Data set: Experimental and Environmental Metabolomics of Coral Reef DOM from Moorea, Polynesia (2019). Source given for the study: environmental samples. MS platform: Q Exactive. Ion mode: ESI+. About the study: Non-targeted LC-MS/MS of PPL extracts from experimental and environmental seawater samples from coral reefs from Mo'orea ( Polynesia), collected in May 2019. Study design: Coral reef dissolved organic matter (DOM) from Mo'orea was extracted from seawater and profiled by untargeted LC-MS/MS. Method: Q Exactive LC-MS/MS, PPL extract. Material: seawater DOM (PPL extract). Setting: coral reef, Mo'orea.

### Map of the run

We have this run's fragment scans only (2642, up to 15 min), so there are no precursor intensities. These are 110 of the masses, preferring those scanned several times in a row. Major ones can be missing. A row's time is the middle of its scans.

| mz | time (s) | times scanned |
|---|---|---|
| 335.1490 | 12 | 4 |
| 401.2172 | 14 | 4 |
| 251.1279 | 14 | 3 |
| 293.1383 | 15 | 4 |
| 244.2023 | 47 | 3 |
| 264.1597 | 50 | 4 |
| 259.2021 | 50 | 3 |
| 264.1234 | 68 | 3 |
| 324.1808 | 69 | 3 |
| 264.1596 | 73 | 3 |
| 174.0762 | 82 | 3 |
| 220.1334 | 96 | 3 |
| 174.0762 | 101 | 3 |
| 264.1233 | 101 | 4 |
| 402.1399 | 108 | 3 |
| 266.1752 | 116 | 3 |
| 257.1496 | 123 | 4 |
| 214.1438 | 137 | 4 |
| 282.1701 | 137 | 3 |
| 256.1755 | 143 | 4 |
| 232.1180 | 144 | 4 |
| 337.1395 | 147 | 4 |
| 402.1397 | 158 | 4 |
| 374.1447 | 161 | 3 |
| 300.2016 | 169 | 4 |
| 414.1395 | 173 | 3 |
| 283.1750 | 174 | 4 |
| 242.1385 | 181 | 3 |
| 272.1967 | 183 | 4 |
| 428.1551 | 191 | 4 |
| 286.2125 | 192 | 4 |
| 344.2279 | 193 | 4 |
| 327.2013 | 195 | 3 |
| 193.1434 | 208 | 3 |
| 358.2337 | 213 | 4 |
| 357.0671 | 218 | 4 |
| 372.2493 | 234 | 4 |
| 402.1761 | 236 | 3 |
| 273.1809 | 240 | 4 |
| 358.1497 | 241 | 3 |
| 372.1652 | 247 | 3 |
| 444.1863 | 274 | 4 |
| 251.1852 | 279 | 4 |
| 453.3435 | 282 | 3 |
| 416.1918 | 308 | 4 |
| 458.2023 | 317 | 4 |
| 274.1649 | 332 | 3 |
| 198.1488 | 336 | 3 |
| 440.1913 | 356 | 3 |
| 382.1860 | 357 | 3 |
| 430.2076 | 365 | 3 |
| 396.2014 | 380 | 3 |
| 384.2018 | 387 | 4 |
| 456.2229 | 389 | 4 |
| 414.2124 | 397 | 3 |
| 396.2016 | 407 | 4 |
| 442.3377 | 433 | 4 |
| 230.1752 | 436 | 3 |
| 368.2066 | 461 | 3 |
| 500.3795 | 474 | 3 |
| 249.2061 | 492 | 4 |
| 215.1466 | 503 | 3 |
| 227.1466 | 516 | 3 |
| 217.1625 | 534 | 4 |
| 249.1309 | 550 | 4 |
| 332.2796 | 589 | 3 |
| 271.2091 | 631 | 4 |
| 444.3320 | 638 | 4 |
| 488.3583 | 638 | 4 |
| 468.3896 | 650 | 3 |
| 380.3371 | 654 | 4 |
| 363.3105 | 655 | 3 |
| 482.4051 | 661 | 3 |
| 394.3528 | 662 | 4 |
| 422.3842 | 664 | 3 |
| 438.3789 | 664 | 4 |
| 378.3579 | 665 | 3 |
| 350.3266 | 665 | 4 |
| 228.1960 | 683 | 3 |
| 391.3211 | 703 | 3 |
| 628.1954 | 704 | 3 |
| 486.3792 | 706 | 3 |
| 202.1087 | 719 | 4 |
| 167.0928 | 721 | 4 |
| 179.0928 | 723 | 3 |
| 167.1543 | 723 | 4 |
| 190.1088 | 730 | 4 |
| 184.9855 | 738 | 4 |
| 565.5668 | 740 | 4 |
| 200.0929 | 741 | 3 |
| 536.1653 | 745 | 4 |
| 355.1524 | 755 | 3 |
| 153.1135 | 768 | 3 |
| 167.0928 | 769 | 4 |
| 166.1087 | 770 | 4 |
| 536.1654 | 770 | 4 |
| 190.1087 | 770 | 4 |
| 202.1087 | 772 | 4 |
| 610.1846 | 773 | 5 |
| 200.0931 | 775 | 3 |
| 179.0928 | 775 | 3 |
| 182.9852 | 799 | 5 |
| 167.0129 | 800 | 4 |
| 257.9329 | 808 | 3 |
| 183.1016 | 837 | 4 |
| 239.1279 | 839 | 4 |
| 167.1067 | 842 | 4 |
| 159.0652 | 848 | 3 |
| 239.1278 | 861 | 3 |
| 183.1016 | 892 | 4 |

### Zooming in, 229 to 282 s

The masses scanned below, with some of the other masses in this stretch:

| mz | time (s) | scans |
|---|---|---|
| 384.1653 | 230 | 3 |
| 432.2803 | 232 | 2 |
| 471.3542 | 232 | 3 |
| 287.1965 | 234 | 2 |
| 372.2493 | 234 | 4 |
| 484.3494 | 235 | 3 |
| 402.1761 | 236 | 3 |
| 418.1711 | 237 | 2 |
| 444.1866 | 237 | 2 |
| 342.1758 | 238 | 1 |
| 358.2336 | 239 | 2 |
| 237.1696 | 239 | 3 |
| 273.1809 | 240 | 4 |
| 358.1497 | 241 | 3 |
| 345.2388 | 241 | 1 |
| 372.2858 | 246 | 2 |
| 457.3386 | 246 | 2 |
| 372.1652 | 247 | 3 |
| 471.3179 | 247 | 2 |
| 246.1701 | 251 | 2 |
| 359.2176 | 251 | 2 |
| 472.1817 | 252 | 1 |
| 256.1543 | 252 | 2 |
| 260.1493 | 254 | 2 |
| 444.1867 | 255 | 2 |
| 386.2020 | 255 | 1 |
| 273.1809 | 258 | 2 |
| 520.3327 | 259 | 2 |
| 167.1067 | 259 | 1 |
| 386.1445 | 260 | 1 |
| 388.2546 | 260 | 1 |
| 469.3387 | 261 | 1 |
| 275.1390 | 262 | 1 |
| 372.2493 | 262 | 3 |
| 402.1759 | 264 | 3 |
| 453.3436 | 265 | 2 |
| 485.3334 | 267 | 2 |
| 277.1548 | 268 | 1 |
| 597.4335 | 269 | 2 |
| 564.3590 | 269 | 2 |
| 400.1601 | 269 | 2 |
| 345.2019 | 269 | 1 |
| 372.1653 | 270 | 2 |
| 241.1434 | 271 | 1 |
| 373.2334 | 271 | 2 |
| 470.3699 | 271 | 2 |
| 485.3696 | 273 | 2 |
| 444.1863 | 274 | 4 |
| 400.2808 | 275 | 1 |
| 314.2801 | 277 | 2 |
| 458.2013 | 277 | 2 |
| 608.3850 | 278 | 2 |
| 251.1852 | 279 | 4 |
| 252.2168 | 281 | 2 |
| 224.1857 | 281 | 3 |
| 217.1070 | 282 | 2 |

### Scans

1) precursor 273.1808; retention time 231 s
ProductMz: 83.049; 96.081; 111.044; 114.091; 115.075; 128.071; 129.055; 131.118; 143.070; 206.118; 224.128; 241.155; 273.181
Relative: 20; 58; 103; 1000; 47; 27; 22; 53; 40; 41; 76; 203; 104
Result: Precursor loses CH4O to 241.155. Likely formula C13H24N2O4 ([M+H]+, ion C13H25N2O4+). (p = 0.99). Likely class: Fatty Acyls.
Structure candidates for C13H24N2O4 [M+H]+, most likely first:
  7% NC(=O)CCCCCNC(=O)CCCCCC(=O)O (in silico)
  5% COC(=O)CCCCC(=O)NCCCCCC(N)=O (in silico)
  88% something else

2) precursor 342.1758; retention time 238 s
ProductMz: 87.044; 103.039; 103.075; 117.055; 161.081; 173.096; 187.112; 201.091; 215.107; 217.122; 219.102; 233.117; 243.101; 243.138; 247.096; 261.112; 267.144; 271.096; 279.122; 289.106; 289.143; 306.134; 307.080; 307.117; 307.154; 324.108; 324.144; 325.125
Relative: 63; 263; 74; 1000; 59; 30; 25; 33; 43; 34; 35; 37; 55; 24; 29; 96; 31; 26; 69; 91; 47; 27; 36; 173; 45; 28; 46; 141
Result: Tentatively COC(=O)COCCOCCOCCOCCOCC(=O)O or a related isomer (C13H24O9, [M+NH4]+). (p = 0.51). Likely class: Carboxylic acids and derivatives.
Structure candidates for C13H24O9 [M+NH4]+, most likely first:
  24% COC(=O)COCCOCCOCCOCCOCC(=O)O
  76% something else

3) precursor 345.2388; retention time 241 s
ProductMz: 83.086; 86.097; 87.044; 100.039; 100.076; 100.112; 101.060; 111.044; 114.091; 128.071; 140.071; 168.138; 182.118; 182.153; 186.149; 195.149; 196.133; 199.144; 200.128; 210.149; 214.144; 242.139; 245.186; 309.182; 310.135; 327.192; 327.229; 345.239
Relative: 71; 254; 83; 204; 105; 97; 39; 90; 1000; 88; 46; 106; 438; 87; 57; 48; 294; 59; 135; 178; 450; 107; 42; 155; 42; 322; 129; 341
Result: Precursor loses H2O to 327.229. Likely formula C17H32N2O5 ([M+H]+, ion C17H33N2O5+). (p = 0.84)

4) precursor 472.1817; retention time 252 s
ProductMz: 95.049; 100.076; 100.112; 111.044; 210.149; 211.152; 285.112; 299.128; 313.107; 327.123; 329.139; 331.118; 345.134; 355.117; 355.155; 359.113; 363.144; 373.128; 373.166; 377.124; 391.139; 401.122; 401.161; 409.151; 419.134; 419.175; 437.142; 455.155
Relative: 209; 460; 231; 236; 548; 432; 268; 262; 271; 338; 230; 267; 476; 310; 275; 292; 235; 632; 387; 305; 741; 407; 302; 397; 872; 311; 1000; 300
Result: Precursor loses NH3 to 455.155. Ion formula C21H30NO11+; adduct and structure open. (p = 0.99)

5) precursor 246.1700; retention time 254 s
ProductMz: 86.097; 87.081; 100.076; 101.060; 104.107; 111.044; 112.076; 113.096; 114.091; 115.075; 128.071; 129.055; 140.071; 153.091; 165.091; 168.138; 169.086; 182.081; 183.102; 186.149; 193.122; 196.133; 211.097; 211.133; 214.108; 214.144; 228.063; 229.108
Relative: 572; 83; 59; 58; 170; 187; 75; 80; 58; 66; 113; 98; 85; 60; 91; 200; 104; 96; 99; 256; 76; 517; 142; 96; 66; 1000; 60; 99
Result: Ion formula C12H24NO4+; adduct and structure open. (p = 1.00)

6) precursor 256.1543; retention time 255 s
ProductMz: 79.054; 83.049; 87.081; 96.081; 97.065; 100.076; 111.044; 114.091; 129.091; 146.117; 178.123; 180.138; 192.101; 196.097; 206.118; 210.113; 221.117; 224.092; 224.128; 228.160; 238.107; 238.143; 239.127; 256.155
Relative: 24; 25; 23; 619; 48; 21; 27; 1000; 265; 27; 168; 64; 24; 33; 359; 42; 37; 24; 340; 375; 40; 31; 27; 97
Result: Ion formula C13H22NO4+; adduct and structure open. (p = 0.99)

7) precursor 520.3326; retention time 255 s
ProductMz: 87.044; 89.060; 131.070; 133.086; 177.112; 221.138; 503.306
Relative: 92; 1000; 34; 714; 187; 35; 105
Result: Level 2: undecaethylene glycol | C22H46O12 | [M+NH4]+ | OCCOCCOCCOCCOCCOCCOCCOCCOCCOCCOCCO No standard was run, so an isomer is possible. Class: Organooxygen compounds.

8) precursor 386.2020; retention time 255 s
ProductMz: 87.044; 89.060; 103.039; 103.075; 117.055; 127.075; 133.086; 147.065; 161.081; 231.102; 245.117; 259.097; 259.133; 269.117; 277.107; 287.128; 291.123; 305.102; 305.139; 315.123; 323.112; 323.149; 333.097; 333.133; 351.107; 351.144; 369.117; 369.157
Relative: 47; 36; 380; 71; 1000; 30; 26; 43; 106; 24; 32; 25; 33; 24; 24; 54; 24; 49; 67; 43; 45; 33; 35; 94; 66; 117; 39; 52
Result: Tentatively COC(=O)COCCOCCOCCOCCOCCOCC(=O)O or a related isomer (C15H28O10, [M+NH4]+). (p = 0.51).
Structure candidates for C15H28O10 [M+NH4]+, most likely first:
  25% COC(=O)COCCOCCOCCOCCOCCOCC(=O)O
  75% something else

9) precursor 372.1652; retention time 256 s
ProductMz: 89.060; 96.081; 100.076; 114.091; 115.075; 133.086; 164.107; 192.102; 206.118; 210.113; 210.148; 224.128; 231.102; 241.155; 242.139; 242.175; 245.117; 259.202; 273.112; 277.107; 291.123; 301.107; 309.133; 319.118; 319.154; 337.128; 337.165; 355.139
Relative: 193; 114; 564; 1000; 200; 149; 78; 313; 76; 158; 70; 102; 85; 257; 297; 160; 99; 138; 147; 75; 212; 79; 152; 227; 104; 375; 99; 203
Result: Ion formula C17H26NO8+; adduct and structure open. (p = 1.00)

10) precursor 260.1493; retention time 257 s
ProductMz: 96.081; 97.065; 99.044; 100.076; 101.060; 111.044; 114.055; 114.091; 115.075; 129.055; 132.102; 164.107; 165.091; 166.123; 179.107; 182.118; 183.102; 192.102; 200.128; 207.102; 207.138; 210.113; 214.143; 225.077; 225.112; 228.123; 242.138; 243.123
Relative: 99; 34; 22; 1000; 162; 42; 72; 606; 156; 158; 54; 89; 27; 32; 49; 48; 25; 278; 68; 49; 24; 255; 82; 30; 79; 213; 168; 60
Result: Likely formula C12H21NO5 ([M+H]+, ion C12H22NO5+). (p = 0.95).
Structure candidates for C12H21NO5 [M+H]+, most likely first:
  11% O=C(O)CCCCCC(=O)NCCCCC(=O)O (in silico)
  4% 6-(5-carboxypentylamino)-6-oxohexanoic acid, O=C(O)CCCCCNC(=O)CCCCC(=O)O
  3% CC(C)C(NC(=O)CCCCCC(=O)O)C(=O)O (in silico)
  82% something else

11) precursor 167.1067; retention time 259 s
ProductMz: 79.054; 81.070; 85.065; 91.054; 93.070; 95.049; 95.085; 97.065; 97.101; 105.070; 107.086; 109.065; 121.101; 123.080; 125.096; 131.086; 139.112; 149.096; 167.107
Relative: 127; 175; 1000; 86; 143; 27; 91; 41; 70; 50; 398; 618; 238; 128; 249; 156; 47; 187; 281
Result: Likely formula C10H14O2 ([M+H]+, ion C10H15O2+). (p = 0.84)

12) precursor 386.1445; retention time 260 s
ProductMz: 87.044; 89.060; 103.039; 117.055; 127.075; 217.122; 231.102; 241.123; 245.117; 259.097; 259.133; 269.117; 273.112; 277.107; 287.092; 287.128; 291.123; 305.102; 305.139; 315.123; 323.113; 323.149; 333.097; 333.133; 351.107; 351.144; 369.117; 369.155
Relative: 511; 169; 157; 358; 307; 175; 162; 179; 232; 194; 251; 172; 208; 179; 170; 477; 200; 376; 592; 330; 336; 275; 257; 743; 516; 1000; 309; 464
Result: Precursor loses NH3 to 369.117, H2O + NH3 to 351.107. Likely formula C17H20O9 ([M+NH4]+, ion C17H24NO9+). (p = 0.91)

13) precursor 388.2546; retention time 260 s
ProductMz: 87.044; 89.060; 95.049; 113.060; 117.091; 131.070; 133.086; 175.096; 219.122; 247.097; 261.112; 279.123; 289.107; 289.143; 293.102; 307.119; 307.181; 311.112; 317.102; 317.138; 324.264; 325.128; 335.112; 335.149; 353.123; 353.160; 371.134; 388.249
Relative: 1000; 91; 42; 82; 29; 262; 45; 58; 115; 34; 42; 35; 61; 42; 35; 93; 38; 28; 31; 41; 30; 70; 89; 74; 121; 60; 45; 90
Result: Tentatively Octaethylene glycol, OCCOCCOCCOCCOCCOCCOCCOCCO (C16H34O9, [M+NH4]+). (p = 0.56).
Structure candidates for C16H34O9 [M+NH4]+, most likely first:
  56% Octaethylene glycol, OCCOCCOCCOCCOCCOCCOCCOCCO
  44% something else

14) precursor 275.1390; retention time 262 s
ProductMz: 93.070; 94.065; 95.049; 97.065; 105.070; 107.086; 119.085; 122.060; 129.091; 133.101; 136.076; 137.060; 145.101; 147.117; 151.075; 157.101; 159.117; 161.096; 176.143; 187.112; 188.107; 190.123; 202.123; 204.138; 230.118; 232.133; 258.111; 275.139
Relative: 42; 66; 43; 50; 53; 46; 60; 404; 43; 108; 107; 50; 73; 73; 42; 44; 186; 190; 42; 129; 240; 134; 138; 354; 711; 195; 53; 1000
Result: Ion formula C15H19N2O3+; adduct and structure open. (p = 1.00)

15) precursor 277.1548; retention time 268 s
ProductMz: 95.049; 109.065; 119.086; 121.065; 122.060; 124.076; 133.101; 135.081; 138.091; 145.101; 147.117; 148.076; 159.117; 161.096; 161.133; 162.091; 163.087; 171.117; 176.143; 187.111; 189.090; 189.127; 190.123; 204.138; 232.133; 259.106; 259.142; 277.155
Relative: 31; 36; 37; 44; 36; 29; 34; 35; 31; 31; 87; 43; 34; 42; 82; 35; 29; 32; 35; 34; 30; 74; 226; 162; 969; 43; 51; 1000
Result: Likely formula C15H20N2O3 ([M+H]+, ion C15H21N2O3+). (p = 0.89)

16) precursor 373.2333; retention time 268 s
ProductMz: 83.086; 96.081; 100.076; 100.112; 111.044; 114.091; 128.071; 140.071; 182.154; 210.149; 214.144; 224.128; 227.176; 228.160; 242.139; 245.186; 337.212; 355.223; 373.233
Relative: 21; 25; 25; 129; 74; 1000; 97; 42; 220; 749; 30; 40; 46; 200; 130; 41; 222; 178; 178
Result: Precursor loses H2O to 355.223, 2 H2O to 337.212. Tentatively O=C(O)CCCCC(=O)NCCCCCCNC(=O)CCCCC(=O)O or a related isomer (C18H32N2O6, [M+H]+). (p = 0.51). Likely class: Carboxylic acids and derivatives.
Structure candidates for C18H32N2O6 [M+H]+, most likely first:
  25% O=C(O)CCCCC(=O)NCCCCCCNC(=O)CCCCC(=O)O
  75% something else

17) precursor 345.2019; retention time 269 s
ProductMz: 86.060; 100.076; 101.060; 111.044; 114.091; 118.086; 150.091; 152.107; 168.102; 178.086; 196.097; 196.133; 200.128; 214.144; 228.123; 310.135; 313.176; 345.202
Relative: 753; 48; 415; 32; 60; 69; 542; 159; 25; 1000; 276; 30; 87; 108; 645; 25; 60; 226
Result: Likely formula C16H28N2O6 ([M+H]+, ion C16H29N2O6+). (p = 0.97). Likely class: Carboxylic acids and derivatives.
Structure candidates for C16H28N2O6 [M+H]+, most likely first:
  24% O=C(O)CCCNC(=O)CCCCCCC(=O)NCCCC(=O)O
  5% COC(=O)CCCNC(=O)CCCCC(=O)NCCCC(=O)OC (in silico)
  3% CC(C)C(NC(=O)CCCCC(=O)NC(C(=O)O)C(C)C)C(=O)O
  68% something else

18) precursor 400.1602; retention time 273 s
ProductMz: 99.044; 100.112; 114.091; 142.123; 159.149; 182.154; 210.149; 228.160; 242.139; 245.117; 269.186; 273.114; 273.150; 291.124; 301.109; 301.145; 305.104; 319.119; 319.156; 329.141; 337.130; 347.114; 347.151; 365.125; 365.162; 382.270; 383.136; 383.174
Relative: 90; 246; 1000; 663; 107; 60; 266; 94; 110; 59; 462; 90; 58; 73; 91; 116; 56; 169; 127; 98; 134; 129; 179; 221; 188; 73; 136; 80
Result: Ion formula probably C18H26NO9+. (p = 0.84)

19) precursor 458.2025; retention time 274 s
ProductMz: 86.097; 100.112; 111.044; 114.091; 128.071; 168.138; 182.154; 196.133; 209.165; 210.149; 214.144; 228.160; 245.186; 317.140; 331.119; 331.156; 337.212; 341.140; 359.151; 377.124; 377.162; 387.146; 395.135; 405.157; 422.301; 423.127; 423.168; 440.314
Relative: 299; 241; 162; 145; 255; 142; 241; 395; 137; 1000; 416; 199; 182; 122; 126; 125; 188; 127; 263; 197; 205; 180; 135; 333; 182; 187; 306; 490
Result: Ion formula probably C21H32NO10+. (p = 0.90)

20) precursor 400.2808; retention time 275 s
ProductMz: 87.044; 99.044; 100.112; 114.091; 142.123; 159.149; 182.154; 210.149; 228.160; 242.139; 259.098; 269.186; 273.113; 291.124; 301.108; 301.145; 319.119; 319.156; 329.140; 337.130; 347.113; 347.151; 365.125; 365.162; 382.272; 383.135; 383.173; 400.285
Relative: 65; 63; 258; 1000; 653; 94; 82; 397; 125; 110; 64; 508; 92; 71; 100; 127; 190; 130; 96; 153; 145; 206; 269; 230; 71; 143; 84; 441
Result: Small ions: 159.149 C8H19N2O+, 142.123 C8H16NO+, 114.091 C6H12NO+, 100.112 C6H14N+, 87.044 C4H7O2+. Ranked ion formulas (unconfirmed): C20H38N3O5+, score 0.78. The first would be C20H37N3O5 as [M+H]+. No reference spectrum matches.

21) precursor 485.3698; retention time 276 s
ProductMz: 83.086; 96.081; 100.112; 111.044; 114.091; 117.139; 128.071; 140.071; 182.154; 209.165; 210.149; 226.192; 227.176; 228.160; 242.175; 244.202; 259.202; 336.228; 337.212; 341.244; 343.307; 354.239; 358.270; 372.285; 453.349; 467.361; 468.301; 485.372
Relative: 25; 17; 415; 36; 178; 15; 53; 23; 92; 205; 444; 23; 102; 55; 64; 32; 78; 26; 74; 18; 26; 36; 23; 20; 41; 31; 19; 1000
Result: Likely formula C25H48N4O5 ([M+H]+, ion C25H49N4O5+). This scan alone may not settle the call. (p = 0.88)

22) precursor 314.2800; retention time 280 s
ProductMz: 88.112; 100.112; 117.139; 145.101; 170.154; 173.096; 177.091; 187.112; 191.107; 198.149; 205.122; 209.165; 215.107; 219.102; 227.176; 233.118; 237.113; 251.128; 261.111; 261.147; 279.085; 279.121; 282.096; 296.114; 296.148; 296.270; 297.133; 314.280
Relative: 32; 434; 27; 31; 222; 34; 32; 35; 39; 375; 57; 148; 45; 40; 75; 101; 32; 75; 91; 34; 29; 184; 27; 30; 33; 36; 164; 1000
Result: Likely formula C17H35N3O2 ([M+H]+, ion C17H36N3O2+). (p = 0.87).
Structure candidates for C17H35N3O2 [M+H]+, most likely first:
  16% CCCCCNC(=O)CCCCC(=O)NCCCCCCN (in silico)
  84% something else

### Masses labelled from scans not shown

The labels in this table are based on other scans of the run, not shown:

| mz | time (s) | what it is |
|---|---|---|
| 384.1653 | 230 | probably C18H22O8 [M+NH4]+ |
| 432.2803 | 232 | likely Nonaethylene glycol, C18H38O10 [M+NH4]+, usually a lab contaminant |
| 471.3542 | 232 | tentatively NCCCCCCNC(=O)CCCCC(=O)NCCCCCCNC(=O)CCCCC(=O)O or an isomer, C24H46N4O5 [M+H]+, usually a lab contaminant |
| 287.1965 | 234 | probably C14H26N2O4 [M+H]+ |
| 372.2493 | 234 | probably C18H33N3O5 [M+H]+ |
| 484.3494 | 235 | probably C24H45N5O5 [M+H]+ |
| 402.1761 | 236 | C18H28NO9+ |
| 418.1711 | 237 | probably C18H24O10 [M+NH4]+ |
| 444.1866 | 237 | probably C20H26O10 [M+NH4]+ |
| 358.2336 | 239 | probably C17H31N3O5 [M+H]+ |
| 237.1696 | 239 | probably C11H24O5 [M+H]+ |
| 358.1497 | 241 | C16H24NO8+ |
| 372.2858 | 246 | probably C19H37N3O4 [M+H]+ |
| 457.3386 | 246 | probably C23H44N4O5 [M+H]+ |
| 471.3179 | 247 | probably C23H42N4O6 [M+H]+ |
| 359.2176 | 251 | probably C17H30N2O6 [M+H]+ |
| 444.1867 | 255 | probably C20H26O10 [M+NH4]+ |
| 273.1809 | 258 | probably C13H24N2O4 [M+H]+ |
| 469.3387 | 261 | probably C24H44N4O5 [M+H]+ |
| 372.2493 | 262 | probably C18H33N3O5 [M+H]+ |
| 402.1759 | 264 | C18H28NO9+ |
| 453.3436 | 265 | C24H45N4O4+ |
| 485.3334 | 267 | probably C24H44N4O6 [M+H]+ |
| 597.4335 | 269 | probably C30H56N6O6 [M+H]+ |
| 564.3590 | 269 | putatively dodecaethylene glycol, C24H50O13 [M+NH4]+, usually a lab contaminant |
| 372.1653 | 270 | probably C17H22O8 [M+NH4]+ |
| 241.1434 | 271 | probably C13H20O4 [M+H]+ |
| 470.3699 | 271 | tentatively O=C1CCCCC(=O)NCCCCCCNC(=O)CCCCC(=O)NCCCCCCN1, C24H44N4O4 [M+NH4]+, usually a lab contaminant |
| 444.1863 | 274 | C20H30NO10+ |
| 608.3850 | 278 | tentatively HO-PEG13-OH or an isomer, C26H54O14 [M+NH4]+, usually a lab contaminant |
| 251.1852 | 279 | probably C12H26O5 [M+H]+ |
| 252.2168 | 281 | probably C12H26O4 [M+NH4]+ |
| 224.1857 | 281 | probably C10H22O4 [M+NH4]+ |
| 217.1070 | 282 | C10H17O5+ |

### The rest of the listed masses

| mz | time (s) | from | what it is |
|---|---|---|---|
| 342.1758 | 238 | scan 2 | tentatively COC(=O)COCCOCCOCCOCCOCC(=O)O or an isomer, C13H24O9 [M+NH4]+, usually a lab contaminant |
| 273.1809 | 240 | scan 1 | probably C13H24N2O4 [M+H]+ |
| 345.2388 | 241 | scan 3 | probably C17H32N2O5 [M+H]+ |
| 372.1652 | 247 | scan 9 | C17H26NO8+ |
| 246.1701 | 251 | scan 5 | C12H24NO4+ |
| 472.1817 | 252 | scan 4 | C21H30NO11+ |
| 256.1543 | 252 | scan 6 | C13H22NO4+ |
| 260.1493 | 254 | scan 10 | probably C12H21NO5 [M+H]+ |
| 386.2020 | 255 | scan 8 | tentatively COC(=O)COCCOCCOCCOCCOCCOCC(=O)O or an isomer, C15H28O10 [M+NH4]+, usually a lab contaminant |
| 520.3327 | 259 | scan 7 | putatively undecaethylene glycol, C22H46O12 [M+NH4]+, usually a lab contaminant |
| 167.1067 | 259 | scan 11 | probably C10H14O2 [M+H]+ |
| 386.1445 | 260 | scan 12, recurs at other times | probably C17H20O9 [M+NH4]+ (perhaps background, or a peak's tail) |
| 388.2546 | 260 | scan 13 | tentatively Octaethylene glycol, C16H34O9 [M+NH4]+, usually a lab contaminant |
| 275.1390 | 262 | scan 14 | C15H19N2O3+ |
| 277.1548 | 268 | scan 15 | probably C15H20N2O3 [M+H]+ |
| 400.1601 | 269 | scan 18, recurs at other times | tentatively C18H26NO9+ (perhaps background, or a peak's tail) |
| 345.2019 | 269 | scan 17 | probably C16H28N2O6 [M+H]+ |
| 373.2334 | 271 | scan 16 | tentatively O=C(O)CCCCC(=O)NCCCCCCNC(=O)CCCCC(=O)O or an isomer, C18H32N2O6 [M+H]+, usually a lab contaminant |
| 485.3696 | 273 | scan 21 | probably C25H48N4O5 [M+H]+ |
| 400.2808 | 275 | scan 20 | no label |
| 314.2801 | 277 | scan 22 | probably C17H35N3O2 [M+H]+ |
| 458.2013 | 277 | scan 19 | tentatively C21H32NO10+ |